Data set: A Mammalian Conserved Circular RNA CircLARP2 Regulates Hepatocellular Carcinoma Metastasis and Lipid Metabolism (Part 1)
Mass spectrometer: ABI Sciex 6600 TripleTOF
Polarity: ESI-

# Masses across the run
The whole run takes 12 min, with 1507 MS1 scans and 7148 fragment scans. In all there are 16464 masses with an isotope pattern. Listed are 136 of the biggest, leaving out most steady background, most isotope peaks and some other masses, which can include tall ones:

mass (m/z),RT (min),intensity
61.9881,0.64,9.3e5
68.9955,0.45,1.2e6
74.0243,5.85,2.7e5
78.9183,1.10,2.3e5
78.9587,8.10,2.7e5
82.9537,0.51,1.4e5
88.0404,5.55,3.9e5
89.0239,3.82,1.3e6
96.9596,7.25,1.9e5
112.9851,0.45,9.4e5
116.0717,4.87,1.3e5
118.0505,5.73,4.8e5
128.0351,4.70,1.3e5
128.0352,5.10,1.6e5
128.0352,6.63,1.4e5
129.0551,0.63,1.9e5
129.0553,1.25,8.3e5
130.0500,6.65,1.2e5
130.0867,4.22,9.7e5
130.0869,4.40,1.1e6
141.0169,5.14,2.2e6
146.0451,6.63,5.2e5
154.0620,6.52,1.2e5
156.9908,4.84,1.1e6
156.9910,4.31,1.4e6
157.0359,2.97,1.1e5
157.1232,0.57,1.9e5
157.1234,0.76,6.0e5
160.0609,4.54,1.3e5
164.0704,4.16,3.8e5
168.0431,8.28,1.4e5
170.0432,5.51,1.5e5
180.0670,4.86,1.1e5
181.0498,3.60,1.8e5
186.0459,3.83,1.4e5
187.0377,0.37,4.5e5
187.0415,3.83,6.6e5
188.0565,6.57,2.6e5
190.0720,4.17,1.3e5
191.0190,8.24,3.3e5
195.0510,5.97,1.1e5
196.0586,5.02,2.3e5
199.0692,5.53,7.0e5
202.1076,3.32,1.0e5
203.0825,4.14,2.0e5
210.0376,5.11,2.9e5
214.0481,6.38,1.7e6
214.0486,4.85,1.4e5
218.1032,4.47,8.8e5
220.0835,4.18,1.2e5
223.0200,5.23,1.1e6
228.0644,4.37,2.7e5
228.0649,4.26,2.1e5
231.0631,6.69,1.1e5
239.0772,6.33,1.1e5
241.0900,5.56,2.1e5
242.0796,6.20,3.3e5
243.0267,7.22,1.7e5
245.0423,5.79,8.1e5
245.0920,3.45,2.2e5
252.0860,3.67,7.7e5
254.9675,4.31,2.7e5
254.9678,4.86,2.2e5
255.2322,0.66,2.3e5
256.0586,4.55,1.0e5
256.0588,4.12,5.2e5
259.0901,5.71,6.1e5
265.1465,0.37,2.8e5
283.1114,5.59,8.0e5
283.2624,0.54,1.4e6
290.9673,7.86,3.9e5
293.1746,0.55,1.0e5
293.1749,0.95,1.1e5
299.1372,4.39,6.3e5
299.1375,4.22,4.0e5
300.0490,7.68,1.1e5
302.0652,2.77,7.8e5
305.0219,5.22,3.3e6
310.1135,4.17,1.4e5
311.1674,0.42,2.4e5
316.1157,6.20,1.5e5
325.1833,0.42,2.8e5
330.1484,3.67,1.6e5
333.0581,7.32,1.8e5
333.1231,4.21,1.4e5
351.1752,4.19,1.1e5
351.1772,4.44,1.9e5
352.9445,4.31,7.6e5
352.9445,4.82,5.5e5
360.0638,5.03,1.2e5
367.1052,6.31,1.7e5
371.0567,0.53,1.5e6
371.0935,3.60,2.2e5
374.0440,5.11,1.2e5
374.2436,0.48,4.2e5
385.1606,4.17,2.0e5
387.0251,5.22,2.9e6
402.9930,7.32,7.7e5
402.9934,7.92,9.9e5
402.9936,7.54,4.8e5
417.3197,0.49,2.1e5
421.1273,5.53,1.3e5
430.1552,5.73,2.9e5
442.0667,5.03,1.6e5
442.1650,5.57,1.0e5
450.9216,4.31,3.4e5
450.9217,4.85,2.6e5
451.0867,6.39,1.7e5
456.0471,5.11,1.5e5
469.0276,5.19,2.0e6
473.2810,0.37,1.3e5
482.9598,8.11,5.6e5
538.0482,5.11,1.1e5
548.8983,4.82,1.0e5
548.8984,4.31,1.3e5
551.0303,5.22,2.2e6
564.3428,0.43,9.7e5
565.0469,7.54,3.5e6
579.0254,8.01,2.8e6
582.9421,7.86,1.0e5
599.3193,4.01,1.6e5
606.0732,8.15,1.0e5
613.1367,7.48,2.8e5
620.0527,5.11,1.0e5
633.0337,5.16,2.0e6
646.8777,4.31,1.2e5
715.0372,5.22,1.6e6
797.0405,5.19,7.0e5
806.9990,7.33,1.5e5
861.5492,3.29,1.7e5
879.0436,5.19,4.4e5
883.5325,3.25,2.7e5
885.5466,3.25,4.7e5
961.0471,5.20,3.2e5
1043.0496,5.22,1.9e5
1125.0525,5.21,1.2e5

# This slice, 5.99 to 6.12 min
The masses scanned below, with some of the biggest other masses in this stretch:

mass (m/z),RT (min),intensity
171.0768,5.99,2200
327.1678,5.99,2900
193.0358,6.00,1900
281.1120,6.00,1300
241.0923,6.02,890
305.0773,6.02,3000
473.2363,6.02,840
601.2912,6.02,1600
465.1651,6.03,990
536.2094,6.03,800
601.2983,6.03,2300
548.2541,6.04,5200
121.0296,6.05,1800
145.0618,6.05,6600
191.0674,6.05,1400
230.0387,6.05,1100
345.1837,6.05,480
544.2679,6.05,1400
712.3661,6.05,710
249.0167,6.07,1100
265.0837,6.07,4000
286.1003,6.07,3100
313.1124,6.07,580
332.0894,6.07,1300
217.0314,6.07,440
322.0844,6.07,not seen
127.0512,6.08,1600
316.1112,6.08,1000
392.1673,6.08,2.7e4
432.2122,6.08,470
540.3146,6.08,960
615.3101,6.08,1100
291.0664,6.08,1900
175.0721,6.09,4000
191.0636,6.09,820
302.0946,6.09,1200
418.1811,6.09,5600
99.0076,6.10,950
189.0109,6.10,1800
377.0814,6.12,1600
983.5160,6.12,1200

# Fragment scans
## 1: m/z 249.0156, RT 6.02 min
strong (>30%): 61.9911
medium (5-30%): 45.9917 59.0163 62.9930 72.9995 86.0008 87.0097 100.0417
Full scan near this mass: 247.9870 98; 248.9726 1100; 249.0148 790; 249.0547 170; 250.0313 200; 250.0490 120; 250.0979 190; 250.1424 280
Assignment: Low-mass fragments fit 87.0097 C3H3O3-. The spectrum may be mixed.

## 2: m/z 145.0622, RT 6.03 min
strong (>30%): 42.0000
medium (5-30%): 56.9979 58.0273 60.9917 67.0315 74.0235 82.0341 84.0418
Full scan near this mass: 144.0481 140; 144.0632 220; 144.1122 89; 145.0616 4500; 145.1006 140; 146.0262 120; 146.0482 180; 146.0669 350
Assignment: [M-H]- of C5H10N2O3, probably Glutamine, NC(=O)CCC(N)C(=O)O. Estimated probability 0.78. Likely class: Carboxylic acids and derivatives.
Structure candidates for C5H10N2O3 [M-H]-, most likely first:
  0.78 Glutamine, NC(=O)CCC(N)C(=O)O
  0.22 none of these
Fragment ions:
  42.0000 = CNO- cyanate
  56.9979 = C2HO2-
  60.9917 = CHO3-
  67.0315 = C3H3N2-
  74.0235 = C2H4NO2- glycinate

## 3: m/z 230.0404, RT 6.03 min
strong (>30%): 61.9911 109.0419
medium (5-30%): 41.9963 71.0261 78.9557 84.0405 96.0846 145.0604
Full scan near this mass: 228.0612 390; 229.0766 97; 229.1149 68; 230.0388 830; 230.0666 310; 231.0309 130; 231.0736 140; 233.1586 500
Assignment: Low-mass fragments fit 71.0261 C2H3N2O-. Candidate ion formulas, none certain: C10H13ClNOS-, score 0.11.

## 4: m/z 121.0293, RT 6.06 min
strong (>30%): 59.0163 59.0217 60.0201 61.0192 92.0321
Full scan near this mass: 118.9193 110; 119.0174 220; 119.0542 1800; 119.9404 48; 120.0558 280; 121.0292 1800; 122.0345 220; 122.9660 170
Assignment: Ion formula probably C7H5O2-. Much of the strong signal is not assigned to this ion.

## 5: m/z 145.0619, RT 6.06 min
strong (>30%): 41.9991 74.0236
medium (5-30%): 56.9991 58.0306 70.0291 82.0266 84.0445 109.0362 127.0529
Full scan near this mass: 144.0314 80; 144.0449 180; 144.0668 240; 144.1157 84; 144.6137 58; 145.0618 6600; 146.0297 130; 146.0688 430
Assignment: Level 3: C5H10N2O3 | [M-H]- | Glutamine or isomer | NC(=O)CCC(N)C(=O)O Ambiguous: Ala-gly (CC(N)C(O)=NCC(=O)O) fits too.
Fragment ions:
  41.9991 = CNO-
  58.0306 = C2H4NO-
  74.0236 = C2H4NO2-
  84.0445 = C4H6NO-
  127.0529 = C5H7N2O2-

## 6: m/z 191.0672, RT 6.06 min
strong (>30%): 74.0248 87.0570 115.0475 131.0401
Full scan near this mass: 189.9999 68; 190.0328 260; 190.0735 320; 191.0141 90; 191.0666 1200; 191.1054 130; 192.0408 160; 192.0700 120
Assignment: Elutes with scan 2, and together they fit one molecule, C5H10N2O3, as [M-H]- there and [M+HCOO]- here. That would make the ion C6H11N2O5-.
Fragment ions:
  74.0248 = C2H4NO2-
  87.0570 = C3H7N2O-

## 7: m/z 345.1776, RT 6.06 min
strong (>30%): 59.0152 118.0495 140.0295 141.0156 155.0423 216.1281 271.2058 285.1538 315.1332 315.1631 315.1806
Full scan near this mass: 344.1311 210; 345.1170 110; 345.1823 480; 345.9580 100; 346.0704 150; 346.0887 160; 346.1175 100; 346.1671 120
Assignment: Ion formula probably C14H25N4O6-. Another ion of the same compound would help confirm this. Estimated probability 0.73.
Fragment ions:
  59.0152 = C2H3O2-
  285.1538 = C12H21N4O4-
  315.1332 = C12H19N4O6-

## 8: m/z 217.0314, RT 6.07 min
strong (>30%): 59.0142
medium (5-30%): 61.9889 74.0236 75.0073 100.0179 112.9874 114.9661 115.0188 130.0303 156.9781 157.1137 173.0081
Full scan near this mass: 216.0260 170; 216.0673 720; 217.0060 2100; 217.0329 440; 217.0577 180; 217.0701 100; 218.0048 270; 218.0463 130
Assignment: Low-mass fragments fit 75.0073 C2H3O3-, 74.0236 C2H4NO2-, 59.0142 C2H3O2-. The spectrum may be mixed.

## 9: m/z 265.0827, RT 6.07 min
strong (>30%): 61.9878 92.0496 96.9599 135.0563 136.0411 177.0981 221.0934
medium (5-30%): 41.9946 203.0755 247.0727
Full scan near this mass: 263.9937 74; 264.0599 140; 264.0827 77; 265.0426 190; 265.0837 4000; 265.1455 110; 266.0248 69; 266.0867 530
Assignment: Composition C12H13N2O5-; not identified further. Estimated probability 0.95.
Fragment ions:
  92.0496 = C6H6N-
  135.0563 = C7H7N2O-
  136.0411 = C7H6NO2-
  221.0934 = C11H13N2O3-
  247.0727 = C12H11N2O4-

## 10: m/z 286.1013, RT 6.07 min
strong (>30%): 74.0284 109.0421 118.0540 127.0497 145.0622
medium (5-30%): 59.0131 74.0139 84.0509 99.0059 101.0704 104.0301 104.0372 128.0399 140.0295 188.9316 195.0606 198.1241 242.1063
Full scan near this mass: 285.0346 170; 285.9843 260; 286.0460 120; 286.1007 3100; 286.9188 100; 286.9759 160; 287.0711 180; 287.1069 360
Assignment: Low-mass fragments fit 101.0704 C4H9N2O-, 59.0131 C2H3O2-.

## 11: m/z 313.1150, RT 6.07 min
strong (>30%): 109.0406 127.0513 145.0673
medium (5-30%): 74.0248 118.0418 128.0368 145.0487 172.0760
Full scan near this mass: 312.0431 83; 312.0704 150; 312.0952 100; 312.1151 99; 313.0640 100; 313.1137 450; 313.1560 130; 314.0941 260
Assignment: Low-mass fragments fit 74.0248 C2H4NO2-. Candidate ion formulas, none certain: C12H17N4O6-, score 0.40. The spectrum may be mixed.

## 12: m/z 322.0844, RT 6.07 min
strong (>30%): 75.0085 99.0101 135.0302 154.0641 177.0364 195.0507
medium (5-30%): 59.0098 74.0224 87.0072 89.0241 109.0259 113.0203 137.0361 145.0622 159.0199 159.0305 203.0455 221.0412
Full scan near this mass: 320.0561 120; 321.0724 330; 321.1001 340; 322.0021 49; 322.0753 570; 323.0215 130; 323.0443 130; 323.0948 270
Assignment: Low-mass fragments fit 99.0101 C4H3O3-, 89.0241 C3H5O3-, 87.0072 C3H3O3-, 75.0085 C2H3O3-.

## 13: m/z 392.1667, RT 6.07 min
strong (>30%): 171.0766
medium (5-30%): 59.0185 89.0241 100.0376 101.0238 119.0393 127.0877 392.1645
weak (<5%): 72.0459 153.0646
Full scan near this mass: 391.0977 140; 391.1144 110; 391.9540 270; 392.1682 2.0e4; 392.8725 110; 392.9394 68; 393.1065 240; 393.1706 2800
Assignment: C15H26N3O9-; most likely C15H27N3O9 as [M-H]-. No structure assigned. Estimated probability 0.99.
Structure candidates for C15H27N3O9 [M-H]-, most likely first:
  0.09 CC(=O)NC1C(OC(C)C(N)C(=O)NC(C)C(=O)O)OC(CO)C(O)C1O (in silico)
  0.05 CC(=O)NC1C(OC(C)C(NC(=O)C(C)N)C(=O)O)OC(CO)C(O)C1O (in silico)
  0.86 none of these
Fragment ions:
  89.0241 = C3H5O3-
  101.0238 = C4H5O3-
  127.0877 = C6H11N2O-
  171.0766 = C7H11N2O3-
  392.1645 = precursor

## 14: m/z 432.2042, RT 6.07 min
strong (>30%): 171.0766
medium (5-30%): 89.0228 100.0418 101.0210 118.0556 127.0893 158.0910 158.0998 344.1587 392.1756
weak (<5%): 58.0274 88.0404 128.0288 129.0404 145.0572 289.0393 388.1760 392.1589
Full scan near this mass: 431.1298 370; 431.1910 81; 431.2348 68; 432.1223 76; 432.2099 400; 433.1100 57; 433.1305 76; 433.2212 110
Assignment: Low-mass fragments fit 100.0418 C4H6NO2-, 89.0228 C3H5O3-.

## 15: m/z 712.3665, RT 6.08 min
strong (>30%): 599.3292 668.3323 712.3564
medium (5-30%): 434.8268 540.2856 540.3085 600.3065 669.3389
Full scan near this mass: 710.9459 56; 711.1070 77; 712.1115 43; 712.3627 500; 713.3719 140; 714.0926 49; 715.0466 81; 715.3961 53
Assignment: Candidate ion formulas, none certain: C46H50NO6-, score 0.10. The spectrum may be mixed.

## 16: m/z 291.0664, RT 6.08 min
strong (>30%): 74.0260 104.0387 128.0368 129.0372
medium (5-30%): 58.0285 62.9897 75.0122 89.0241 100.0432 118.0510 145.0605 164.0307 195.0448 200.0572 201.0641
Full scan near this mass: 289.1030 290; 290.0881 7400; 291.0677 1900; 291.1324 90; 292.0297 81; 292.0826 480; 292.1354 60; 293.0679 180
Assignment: Low-mass fragments fit 145.0605 C5H9N2O3-, 89.0241 C3H5O3-, 74.0260 C2H4NO2-, 58.0285 C2H4NO-. Candidate ion formulas, none certain: C10H15N2O6S-, score 0.25.

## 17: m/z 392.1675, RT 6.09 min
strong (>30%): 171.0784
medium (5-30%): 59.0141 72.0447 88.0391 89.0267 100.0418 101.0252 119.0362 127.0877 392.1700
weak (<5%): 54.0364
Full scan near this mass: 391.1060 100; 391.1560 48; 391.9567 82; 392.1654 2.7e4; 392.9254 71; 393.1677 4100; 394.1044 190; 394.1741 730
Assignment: C15H26N3O9-; most likely C15H27N3O9 as [M-H]-. No structure assigned. Estimated probability 0.99. Likely class: Organooxygen compounds.
Structure candidates for C15H27N3O9 [M-H]-, most likely first:
  0.09 CC(=O)NC1C(OC(C)C(N)C(=O)NC(C)C(=O)O)OC(CO)C(O)C1O (in silico)
  0.05 CC(=O)NC1C(OC(C)C(NC(=O)C(C)N)C(=O)O)OC(CO)C(O)C1O (in silico)
  0.86 none of these
Fragment ions:
  59.0141 = C2H3O2-
  72.0447 = C3H6NO-
  88.0391 = C3H6NO2-
  100.0418 = C4H6NO2-
  101.0252 = C4H5O3-
  119.0362 = C4H7O4-
  127.0877 = C6H11N2O-
  171.0784 = C7H11N2O3-
  392.1700 = precursor

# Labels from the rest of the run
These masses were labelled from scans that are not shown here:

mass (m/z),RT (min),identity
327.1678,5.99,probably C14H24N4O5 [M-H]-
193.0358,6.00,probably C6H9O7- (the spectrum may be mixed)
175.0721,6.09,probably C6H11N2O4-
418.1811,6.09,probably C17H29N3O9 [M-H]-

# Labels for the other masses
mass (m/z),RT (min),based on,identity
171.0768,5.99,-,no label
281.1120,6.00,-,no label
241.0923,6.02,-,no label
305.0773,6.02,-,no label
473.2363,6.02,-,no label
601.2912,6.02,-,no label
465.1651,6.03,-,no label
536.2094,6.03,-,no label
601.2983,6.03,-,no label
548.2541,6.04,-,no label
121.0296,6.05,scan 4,tentatively C7H5O2- (the spectrum may be mixed)
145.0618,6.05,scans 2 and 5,"likely Glutamine, C5H10N2O3 [M-H]-"
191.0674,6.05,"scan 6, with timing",probably [M+HCOO]- of the molecule that gives 145.0618 (likely Glutamine)
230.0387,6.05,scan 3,no label
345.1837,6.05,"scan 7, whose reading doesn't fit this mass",no label
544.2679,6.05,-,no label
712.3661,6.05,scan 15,no label
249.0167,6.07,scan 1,no label
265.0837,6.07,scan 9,C12H13N2O5-
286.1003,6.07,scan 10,no label
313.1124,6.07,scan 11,no label
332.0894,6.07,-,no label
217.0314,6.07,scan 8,no label
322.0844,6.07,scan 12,no label
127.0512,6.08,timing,probably [M-H-H2O]- of the molecule that gives 145.0618 (likely Glutamine)
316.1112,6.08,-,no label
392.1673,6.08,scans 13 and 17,probably C15H27N3O9 [M-H]-
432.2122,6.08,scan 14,no label
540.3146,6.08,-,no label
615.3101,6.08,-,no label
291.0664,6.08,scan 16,no label
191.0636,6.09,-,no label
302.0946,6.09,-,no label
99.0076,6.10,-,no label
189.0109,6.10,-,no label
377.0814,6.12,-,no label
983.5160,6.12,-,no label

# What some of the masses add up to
- At 6.05 min, 3 masses probably come from one molecule, likely Glutamine (C5H10N2O3): 145.0618 [M-H]-, 191.0674 [M+HCOO]- and 127.0512 [M-H-H2O]-.